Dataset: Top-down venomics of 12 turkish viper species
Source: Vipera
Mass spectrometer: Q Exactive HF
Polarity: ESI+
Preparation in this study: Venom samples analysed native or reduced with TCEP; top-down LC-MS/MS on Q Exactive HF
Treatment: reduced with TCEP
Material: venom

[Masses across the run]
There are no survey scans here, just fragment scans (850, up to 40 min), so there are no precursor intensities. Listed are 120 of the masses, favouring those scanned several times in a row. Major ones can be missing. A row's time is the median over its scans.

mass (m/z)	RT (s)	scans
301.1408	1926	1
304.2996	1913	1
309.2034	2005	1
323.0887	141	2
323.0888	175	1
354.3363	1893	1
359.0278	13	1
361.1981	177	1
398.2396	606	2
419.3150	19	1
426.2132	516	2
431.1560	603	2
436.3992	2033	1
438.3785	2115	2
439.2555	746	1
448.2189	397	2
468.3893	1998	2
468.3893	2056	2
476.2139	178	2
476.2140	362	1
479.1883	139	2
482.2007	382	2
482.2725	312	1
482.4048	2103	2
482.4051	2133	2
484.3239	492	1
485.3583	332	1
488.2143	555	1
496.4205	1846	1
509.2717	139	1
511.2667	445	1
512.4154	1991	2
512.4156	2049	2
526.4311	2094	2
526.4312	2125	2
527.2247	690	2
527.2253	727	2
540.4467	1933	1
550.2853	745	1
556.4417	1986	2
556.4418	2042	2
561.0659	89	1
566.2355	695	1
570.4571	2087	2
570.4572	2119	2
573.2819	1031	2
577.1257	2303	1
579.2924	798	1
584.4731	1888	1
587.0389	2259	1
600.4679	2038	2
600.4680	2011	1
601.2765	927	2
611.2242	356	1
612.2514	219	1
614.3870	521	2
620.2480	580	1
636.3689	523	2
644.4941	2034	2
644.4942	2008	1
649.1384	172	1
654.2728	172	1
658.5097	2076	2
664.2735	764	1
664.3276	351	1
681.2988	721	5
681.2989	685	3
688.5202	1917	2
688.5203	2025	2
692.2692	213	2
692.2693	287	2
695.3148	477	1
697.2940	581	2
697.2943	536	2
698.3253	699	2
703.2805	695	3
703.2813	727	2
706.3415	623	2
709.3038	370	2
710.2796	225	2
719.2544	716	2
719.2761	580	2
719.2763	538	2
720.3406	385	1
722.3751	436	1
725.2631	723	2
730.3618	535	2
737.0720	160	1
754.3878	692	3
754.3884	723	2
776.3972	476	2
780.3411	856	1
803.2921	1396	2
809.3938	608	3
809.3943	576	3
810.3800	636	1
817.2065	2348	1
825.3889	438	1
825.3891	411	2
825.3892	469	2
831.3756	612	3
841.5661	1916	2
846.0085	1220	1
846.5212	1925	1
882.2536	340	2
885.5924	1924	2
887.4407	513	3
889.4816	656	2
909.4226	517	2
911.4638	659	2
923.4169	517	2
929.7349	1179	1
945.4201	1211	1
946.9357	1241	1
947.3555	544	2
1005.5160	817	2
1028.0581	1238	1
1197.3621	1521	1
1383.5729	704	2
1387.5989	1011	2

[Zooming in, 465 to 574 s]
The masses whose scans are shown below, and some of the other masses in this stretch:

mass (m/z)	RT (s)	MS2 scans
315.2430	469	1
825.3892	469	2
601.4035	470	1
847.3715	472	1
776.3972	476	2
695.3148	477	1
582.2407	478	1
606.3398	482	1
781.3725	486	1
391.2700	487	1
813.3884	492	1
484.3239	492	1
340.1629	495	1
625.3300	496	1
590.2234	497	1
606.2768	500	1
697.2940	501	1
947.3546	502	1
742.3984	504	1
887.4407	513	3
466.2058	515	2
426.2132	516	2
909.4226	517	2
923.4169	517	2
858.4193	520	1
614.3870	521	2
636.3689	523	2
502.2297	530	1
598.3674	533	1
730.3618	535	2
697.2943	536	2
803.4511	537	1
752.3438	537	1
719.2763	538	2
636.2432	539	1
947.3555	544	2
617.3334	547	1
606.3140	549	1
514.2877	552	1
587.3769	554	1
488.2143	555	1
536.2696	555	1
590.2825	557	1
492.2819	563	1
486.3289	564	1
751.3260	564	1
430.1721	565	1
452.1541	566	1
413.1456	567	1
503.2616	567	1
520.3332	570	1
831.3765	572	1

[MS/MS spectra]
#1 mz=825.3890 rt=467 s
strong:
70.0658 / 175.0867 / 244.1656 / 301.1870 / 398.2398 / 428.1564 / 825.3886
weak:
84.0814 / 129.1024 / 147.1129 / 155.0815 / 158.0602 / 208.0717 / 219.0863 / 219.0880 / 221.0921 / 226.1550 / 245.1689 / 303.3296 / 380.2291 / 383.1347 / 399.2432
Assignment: C38H53N10O11+; most likely C38H52N10O11 as [M+H]+. No structure assigned.

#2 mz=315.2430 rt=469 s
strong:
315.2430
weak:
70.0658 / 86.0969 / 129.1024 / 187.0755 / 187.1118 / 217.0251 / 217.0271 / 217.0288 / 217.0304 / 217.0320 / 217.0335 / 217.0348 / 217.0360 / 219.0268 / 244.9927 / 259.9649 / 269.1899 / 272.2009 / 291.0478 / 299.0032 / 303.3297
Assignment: Small ions: 129.1024 C6H13N2O+, 86.0969 C5H12N+, 70.0658 C4H8N+. Formula: undetermined. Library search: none.

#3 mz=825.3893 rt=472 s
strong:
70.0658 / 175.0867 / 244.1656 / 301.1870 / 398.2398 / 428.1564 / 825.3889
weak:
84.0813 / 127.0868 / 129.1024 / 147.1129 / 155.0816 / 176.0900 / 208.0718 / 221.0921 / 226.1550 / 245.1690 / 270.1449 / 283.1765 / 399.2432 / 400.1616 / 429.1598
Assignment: Assigned product ions: 301.1870 C13H25N4O4+, 244.1656 C11H22N3O3+, 226.1550 C11H20N3O2+, 175.0867 C10H11N2O+, 155.0816 C7H11N2O2+, 70.0658 C4H8N+. Best ion formula, uncertain: C38H53N10O11+.

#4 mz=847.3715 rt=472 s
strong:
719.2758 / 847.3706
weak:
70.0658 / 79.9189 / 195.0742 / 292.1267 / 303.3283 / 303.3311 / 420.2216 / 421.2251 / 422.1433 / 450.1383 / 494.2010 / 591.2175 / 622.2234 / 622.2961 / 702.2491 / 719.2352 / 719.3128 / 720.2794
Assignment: Comes out with scan 1, and together they fit one molecule, C38H52N10O11, as [M+H]+ there and [M+Na]+ here. So this ion is probably C38H52N10NaO11+.

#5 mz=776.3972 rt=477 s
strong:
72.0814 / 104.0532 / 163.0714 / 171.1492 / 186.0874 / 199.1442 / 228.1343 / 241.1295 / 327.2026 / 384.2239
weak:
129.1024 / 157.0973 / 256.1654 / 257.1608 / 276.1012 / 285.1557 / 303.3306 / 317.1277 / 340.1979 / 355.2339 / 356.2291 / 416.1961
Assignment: Small ions: 129.1024 C6H13N2O+, 72.0814 C4H10N+. Formula: undetermined. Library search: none.

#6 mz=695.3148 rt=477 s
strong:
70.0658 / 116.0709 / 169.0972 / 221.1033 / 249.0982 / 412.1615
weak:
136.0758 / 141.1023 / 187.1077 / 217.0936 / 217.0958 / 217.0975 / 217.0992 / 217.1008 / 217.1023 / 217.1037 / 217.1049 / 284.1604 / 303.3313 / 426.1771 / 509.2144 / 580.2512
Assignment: Assigned product ions: 169.0972 C8H13N2O2+, 116.0709 C5H10NO2+. Best ion formula, uncertain: C33H43N8O9+.

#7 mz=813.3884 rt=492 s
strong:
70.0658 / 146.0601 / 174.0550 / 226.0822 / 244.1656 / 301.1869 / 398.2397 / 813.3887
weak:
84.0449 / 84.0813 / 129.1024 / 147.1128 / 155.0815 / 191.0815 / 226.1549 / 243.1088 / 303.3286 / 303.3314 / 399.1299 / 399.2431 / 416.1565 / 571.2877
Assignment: Small ions: 147.1128 C6H15N2O2+, 129.1024 C6H13N2O+, 84.0813 C5H10N+, 84.0449 C4H6NO+, 70.0658 C4H8N+. Commonly read as 70.0658 (proline immonium), though other structures fit. Formula: undetermined. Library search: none.

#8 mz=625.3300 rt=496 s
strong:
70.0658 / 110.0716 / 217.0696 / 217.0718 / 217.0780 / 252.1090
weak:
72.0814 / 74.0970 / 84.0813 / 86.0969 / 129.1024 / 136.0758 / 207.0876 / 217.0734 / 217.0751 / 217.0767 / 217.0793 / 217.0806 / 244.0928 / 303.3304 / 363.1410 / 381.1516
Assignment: Small ions: 129.1024 C6H13N2O+, 110.0716 C5H8N3+, 74.0970 C4H12N+, 72.0814 C4H10N+, 70.0658 C4H8N+. Commonly read as 110.0716 (histidine immonium), 70.0658 (proline immonium), though other structures fit. Formula: undetermined. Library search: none.

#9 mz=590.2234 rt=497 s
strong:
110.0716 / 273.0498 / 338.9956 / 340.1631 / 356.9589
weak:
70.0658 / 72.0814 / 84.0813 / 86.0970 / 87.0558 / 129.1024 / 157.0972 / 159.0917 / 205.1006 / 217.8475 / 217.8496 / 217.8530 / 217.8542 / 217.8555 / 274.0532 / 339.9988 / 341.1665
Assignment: Small ions: 129.1024 C6H13N2O+, 110.0716 C5H8N3+, 87.0558 C3H7N2O+, 84.0813 C5H10N+, 70.0658 C4H8N+. Commonly read as 110.0716 (histidine immonium), 70.0658 (proline immonium), though other structures fit. Formula: undetermined. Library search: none.

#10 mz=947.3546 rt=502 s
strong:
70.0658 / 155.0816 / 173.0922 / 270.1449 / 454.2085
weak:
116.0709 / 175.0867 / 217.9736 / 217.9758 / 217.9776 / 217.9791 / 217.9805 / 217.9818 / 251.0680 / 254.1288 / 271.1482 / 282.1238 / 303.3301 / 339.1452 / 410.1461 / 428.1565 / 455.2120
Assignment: Small ions: 173.0922 C7H13N2O3+, 116.0709 C5H10NO2+, 70.0658 C4H8N+. Commonly read as 70.0658 (proline immonium), though other structures fit. Formula: undetermined. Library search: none.

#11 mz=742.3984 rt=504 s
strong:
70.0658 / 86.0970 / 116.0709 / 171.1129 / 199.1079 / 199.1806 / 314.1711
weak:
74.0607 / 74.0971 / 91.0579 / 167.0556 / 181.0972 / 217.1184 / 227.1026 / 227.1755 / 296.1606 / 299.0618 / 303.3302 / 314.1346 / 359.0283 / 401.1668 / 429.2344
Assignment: Small ions: 116.0709 C5H10NO2+, 86.0970 C5H12N+, 74.0971 C4H12N+, 74.0607 C3H8NO+, 70.0658 C4H8N+. Commonly read as 86.0970 (leucine or isoleucine immonium), 70.0658 (proline immonium), though other structures fit. Formula: undetermined. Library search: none.

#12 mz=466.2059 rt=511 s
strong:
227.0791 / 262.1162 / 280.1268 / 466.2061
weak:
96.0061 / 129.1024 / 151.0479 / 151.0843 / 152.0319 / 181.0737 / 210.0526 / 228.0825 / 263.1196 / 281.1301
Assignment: [M+Na]+ of C22H29N5O5; probably NCCCCC(NC(=O)C1CCC(=O)N1)C(=O)NC(Cc1c[nH]c2ccccc12)C(=O)O or a near isomer. Class: Carboxylic acids and derivatives.

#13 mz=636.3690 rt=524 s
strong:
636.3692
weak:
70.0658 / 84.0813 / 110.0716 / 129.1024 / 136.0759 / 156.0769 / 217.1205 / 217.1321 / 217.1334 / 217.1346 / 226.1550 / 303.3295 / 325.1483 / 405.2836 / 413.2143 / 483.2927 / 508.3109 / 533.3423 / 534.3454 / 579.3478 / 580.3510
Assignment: C28H51N7NaO8+; most likely C28H51N7O8 as [M+Na]+. No structure assigned. This ion alone may not settle the call.

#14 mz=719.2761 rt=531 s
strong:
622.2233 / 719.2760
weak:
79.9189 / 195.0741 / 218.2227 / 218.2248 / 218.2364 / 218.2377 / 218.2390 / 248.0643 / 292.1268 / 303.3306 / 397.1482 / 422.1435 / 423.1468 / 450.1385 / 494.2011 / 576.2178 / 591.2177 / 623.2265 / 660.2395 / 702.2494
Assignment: C32H40N8NaO10+; most likely C32H40N8O10 as [M+Na]+. No structure assigned. Class: Polypeptides. This ion alone may not settle the call.

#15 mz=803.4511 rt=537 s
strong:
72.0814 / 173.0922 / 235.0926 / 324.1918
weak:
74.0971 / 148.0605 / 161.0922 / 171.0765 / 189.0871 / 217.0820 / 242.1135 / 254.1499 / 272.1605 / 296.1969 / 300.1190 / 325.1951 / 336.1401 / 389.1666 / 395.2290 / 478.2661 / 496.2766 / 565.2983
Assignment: Small ions: 173.0922 C7H13N2O3+, 171.0765 C7H11N2O3+, 161.0922 C6H13N2O3+, 74.0971 C4H12N+, 72.0814 C4H10N+. Formula: undetermined. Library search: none.

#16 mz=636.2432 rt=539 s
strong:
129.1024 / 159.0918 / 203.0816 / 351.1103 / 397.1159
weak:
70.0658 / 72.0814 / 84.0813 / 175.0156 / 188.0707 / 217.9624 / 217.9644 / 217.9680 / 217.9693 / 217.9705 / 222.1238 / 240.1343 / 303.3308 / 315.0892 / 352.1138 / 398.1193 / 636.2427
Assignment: Small ions: 159.0918 C10H11N2+, 129.1024 C6H13N2O+, 84.0813 C5H10N+, 72.0814 C4H10N+, 70.0658 C4H8N+. Commonly read as 159.0918 (tryptophan immonium), though other structures fit. Formula: undetermined. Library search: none.

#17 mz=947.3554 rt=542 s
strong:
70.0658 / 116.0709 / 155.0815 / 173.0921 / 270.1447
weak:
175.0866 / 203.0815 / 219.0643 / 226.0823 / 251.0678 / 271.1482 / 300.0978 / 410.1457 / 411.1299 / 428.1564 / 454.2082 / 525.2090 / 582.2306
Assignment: Small ions: 173.0921 C7H13N2O3+, 116.0709 C5H10NO2+, 70.0658 C4H8N+. Commonly read as 70.0658 (proline immonium), though other structures fit. Formula: undetermined. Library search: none.

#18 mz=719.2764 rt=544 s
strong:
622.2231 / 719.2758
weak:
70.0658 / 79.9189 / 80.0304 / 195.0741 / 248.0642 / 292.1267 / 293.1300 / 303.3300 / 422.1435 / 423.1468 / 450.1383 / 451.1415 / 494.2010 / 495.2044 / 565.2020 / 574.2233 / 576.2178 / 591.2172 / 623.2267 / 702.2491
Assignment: C32H40N8NaO10+; most likely C32H40N8O10 as [M+Na]+. No structure assigned. This ion alone may not settle the call.

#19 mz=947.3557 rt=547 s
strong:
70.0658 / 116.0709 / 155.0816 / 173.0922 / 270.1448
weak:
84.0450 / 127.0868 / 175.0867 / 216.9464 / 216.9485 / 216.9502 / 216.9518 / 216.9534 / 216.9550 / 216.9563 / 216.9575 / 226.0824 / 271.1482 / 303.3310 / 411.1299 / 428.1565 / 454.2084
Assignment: Small ions: 173.0922 C7H13N2O3+, 116.0709 C5H10NO2+, 70.0658 C4H8N+. Commonly read as 70.0658 (proline immonium), though other structures fit. Formula: undetermined. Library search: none.

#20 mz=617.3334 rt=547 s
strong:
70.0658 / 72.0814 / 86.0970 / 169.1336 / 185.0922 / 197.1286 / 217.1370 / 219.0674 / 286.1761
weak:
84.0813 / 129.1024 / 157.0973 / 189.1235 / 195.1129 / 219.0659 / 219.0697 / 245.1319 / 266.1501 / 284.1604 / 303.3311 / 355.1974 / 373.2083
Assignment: Small ions: 129.1024 C6H13N2O+, 86.0970 C5H12N+, 84.0813 C5H10N+, 72.0814 C4H10N+, 70.0658 C4H8N+. Commonly read as 86.0970 (leucine or isoleucine immonium), 70.0658 (proline immonium), though other structures fit. Formula: undetermined. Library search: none.

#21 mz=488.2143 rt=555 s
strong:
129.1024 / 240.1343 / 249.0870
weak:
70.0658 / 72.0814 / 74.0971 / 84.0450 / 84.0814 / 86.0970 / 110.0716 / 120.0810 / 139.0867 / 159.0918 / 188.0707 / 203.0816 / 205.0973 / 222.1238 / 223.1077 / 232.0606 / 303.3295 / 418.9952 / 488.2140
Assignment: Small ions: 129.1024 C6H13N2O+, 120.0810 C8H10N+, 84.0814 C5H10N+, 74.0971 C4H12N+, 70.0658 C4H8N+. Commonly read as 84.0814 (lysine or pipecolate immonium), 70.0658 (proline immonium), though other structures fit. Formula: undetermined. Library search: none.

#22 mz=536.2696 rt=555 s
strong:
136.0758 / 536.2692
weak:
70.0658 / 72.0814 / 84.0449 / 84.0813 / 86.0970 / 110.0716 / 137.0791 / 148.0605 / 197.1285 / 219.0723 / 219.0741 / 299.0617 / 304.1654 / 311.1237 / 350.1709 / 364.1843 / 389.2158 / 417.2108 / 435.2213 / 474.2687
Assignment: Small ions: 136.0758 C8H10NO+, 86.0970 C5H12N+, 84.0813 C5H10N+, 84.0449 C4H6NO+. Commonly read as 136.0758 (tyrosine immonium), though other structures fit. Formula: undetermined. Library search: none.

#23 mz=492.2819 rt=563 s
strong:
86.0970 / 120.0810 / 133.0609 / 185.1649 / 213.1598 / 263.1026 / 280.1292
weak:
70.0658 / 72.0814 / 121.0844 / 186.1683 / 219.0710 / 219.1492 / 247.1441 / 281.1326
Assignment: C24H38N5O6+; most likely C24H37N5O6 as [M+H]+. No structure assigned. Class: Polypeptides.

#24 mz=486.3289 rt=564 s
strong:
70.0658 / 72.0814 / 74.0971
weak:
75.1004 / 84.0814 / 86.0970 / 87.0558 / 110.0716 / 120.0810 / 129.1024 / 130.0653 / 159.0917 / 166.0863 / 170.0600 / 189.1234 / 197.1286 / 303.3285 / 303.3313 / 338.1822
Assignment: Small ions: 120.0810 C8H10N+, 86.0970 C5H12N+, 74.0971 C4H12N+, 72.0814 C4H10N+, 70.0658 C4H8N+. Commonly read as 120.0810 (phenylalanine immonium), 86.0970 (leucine or isoleucine immonium), 70.0658 (proline immonium), though other structures fit. Formula: undetermined. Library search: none.

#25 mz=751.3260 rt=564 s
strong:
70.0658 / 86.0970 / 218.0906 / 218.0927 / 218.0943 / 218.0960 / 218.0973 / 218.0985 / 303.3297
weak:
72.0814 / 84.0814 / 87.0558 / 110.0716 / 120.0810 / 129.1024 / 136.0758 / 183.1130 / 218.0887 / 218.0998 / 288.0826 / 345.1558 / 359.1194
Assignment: Small ions: 129.1024 C6H13N2O+, 86.0970 C5H12N+, 84.0814 C5H10N+, 72.0814 C4H10N+, 70.0658 C4H8N+. Commonly read as 86.0970 (leucine or isoleucine immonium), 84.0814 (lysine or pipecolate immonium), 70.0658 (proline immonium), though other structures fit. Formula: undetermined. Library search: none.

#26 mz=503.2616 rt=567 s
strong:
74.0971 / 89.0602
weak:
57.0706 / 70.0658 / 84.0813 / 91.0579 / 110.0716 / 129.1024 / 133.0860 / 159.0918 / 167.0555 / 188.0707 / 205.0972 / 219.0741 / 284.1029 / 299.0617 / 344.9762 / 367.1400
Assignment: Small ions: 159.0918 C10H11N2+, 133.0860 C6H13O3+, 89.0602 C4H9O2+, 74.0971 C4H12N+, 70.0658 C4H8N+. Commonly read as 89.0602 (polyethylene glycol unit), though other structures fit. Formula: undetermined. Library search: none.

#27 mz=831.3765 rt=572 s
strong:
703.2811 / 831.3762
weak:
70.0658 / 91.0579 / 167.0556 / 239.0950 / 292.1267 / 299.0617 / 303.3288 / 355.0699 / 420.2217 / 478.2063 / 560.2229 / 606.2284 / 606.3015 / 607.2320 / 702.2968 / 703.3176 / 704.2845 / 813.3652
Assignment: C38H52N10NaO10+; most likely C38H52N10O10 as [M+Na]+. No structure assigned. This ion alone may not settle the call.

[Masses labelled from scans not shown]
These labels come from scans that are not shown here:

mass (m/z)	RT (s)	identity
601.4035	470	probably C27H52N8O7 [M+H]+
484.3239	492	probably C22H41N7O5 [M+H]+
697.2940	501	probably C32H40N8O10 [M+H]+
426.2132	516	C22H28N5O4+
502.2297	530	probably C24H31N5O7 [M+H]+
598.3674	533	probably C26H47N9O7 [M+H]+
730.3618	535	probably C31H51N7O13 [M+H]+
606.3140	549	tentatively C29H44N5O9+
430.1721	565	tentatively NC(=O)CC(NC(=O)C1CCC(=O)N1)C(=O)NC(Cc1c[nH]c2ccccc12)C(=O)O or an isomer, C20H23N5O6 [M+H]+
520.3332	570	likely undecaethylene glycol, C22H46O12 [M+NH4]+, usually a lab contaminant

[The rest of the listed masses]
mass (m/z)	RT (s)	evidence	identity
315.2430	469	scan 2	unassigned
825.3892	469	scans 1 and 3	probably C38H52N10O11 [M+H]+
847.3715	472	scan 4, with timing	probably [M+Na]+ of the molecule that gives 825.3892 (C38H52N10O11)
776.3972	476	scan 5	unassigned
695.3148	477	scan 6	tentatively C33H43N8O9+
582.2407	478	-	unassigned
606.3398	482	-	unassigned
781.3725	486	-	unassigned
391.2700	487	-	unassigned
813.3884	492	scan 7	unassigned
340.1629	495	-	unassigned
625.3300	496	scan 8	unassigned
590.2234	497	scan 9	unassigned
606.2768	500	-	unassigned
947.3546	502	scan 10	unassigned
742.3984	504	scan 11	unassigned
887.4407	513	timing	probably [2M+H]+ of the molecule that gives 466.2058 (C22H29N5O5)
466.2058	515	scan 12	likely NCCCCC(NC(=O)C1CCC(=O)N1)C(=O)NC(Cc1c[nH]c2ccccc12)C(=O)O or an isomer, C22H29N5O5 [M+Na]+
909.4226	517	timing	probably [2M+Na]+ of the molecule that gives 466.2058 (C22H29N5O5)
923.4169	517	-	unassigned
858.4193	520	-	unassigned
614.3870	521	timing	probably [M+H]+ of the molecule that gives 636.3689 (C28H51N7O8)
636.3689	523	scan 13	probably C28H51N7O8 [M+Na]+
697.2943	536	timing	probably [M+H]+ of the molecule that gives 719.2763 (C32H40N8O10)
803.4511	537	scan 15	unassigned
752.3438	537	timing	probably [M+Na]+ of the molecule that gives 730.3618 (C31H51N7O13)
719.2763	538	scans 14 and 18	probably C32H40N8O10 [M+Na]+
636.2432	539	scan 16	unassigned
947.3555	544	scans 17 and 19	unassigned
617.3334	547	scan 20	unassigned
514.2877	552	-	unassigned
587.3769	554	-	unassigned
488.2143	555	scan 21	unassigned
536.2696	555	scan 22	unassigned
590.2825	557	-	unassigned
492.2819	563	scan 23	probably C24H37N5O6 [M+H]+
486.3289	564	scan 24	unassigned
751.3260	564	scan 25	unassigned
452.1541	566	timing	probably [M+Na]+ of the molecule that gives 430.1721 (C20H23N5O6)
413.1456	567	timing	probably [M+H-NH3]+ of the molecule that gives 430.1721 (C20H23N5O6)
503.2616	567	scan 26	unassigned
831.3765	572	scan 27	probably C38H52N10O10 [M+Na]+

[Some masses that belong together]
- At 469 s, 2 masses probably come from one molecule, C38H52N10O11: 825.3892 [M+H]+ and 847.3715 [M+Na]+.
- At 515 s, 3 masses probably come from one molecule, likely NCCCCC(NC(=O)C1CCC(=O)N1)C(=O)NC(Cc1c[nH]c2ccccc12)C(=O)O or an isomer (C22H29N5O5): 466.2058 [M+Na]+, 887.4407 [2M+H]+ and 909.4226 [2M+Na]+.
- At 523 s, 2 masses probably come from one molecule, C28H51N7O8: 636.3689 [M+Na]+ and 614.3870 [M+H]+.
- At 535 s, 2 masses probably come from one molecule, C31H51N7O13: 730.3618 [M+H]+ and 752.3438 [M+Na]+.
- At 538 s, 2 masses probably come from one molecule, C32H40N8O10: 719.2763 [M+Na]+ and 697.2943 [M+H]+.
- At 565 s, 3 masses probably come from one molecule, tentatively NC(=O)CC(NC(=O)C1CCC(=O)N1)C(=O)NC(Cc1c[nH]c2ccccc12)C(=O)O or an isomer (C20H23N5O6): 430.1721 [M+H]+, 452.1541 [M+Na]+ and 413.1456 [M+H-NH3]+.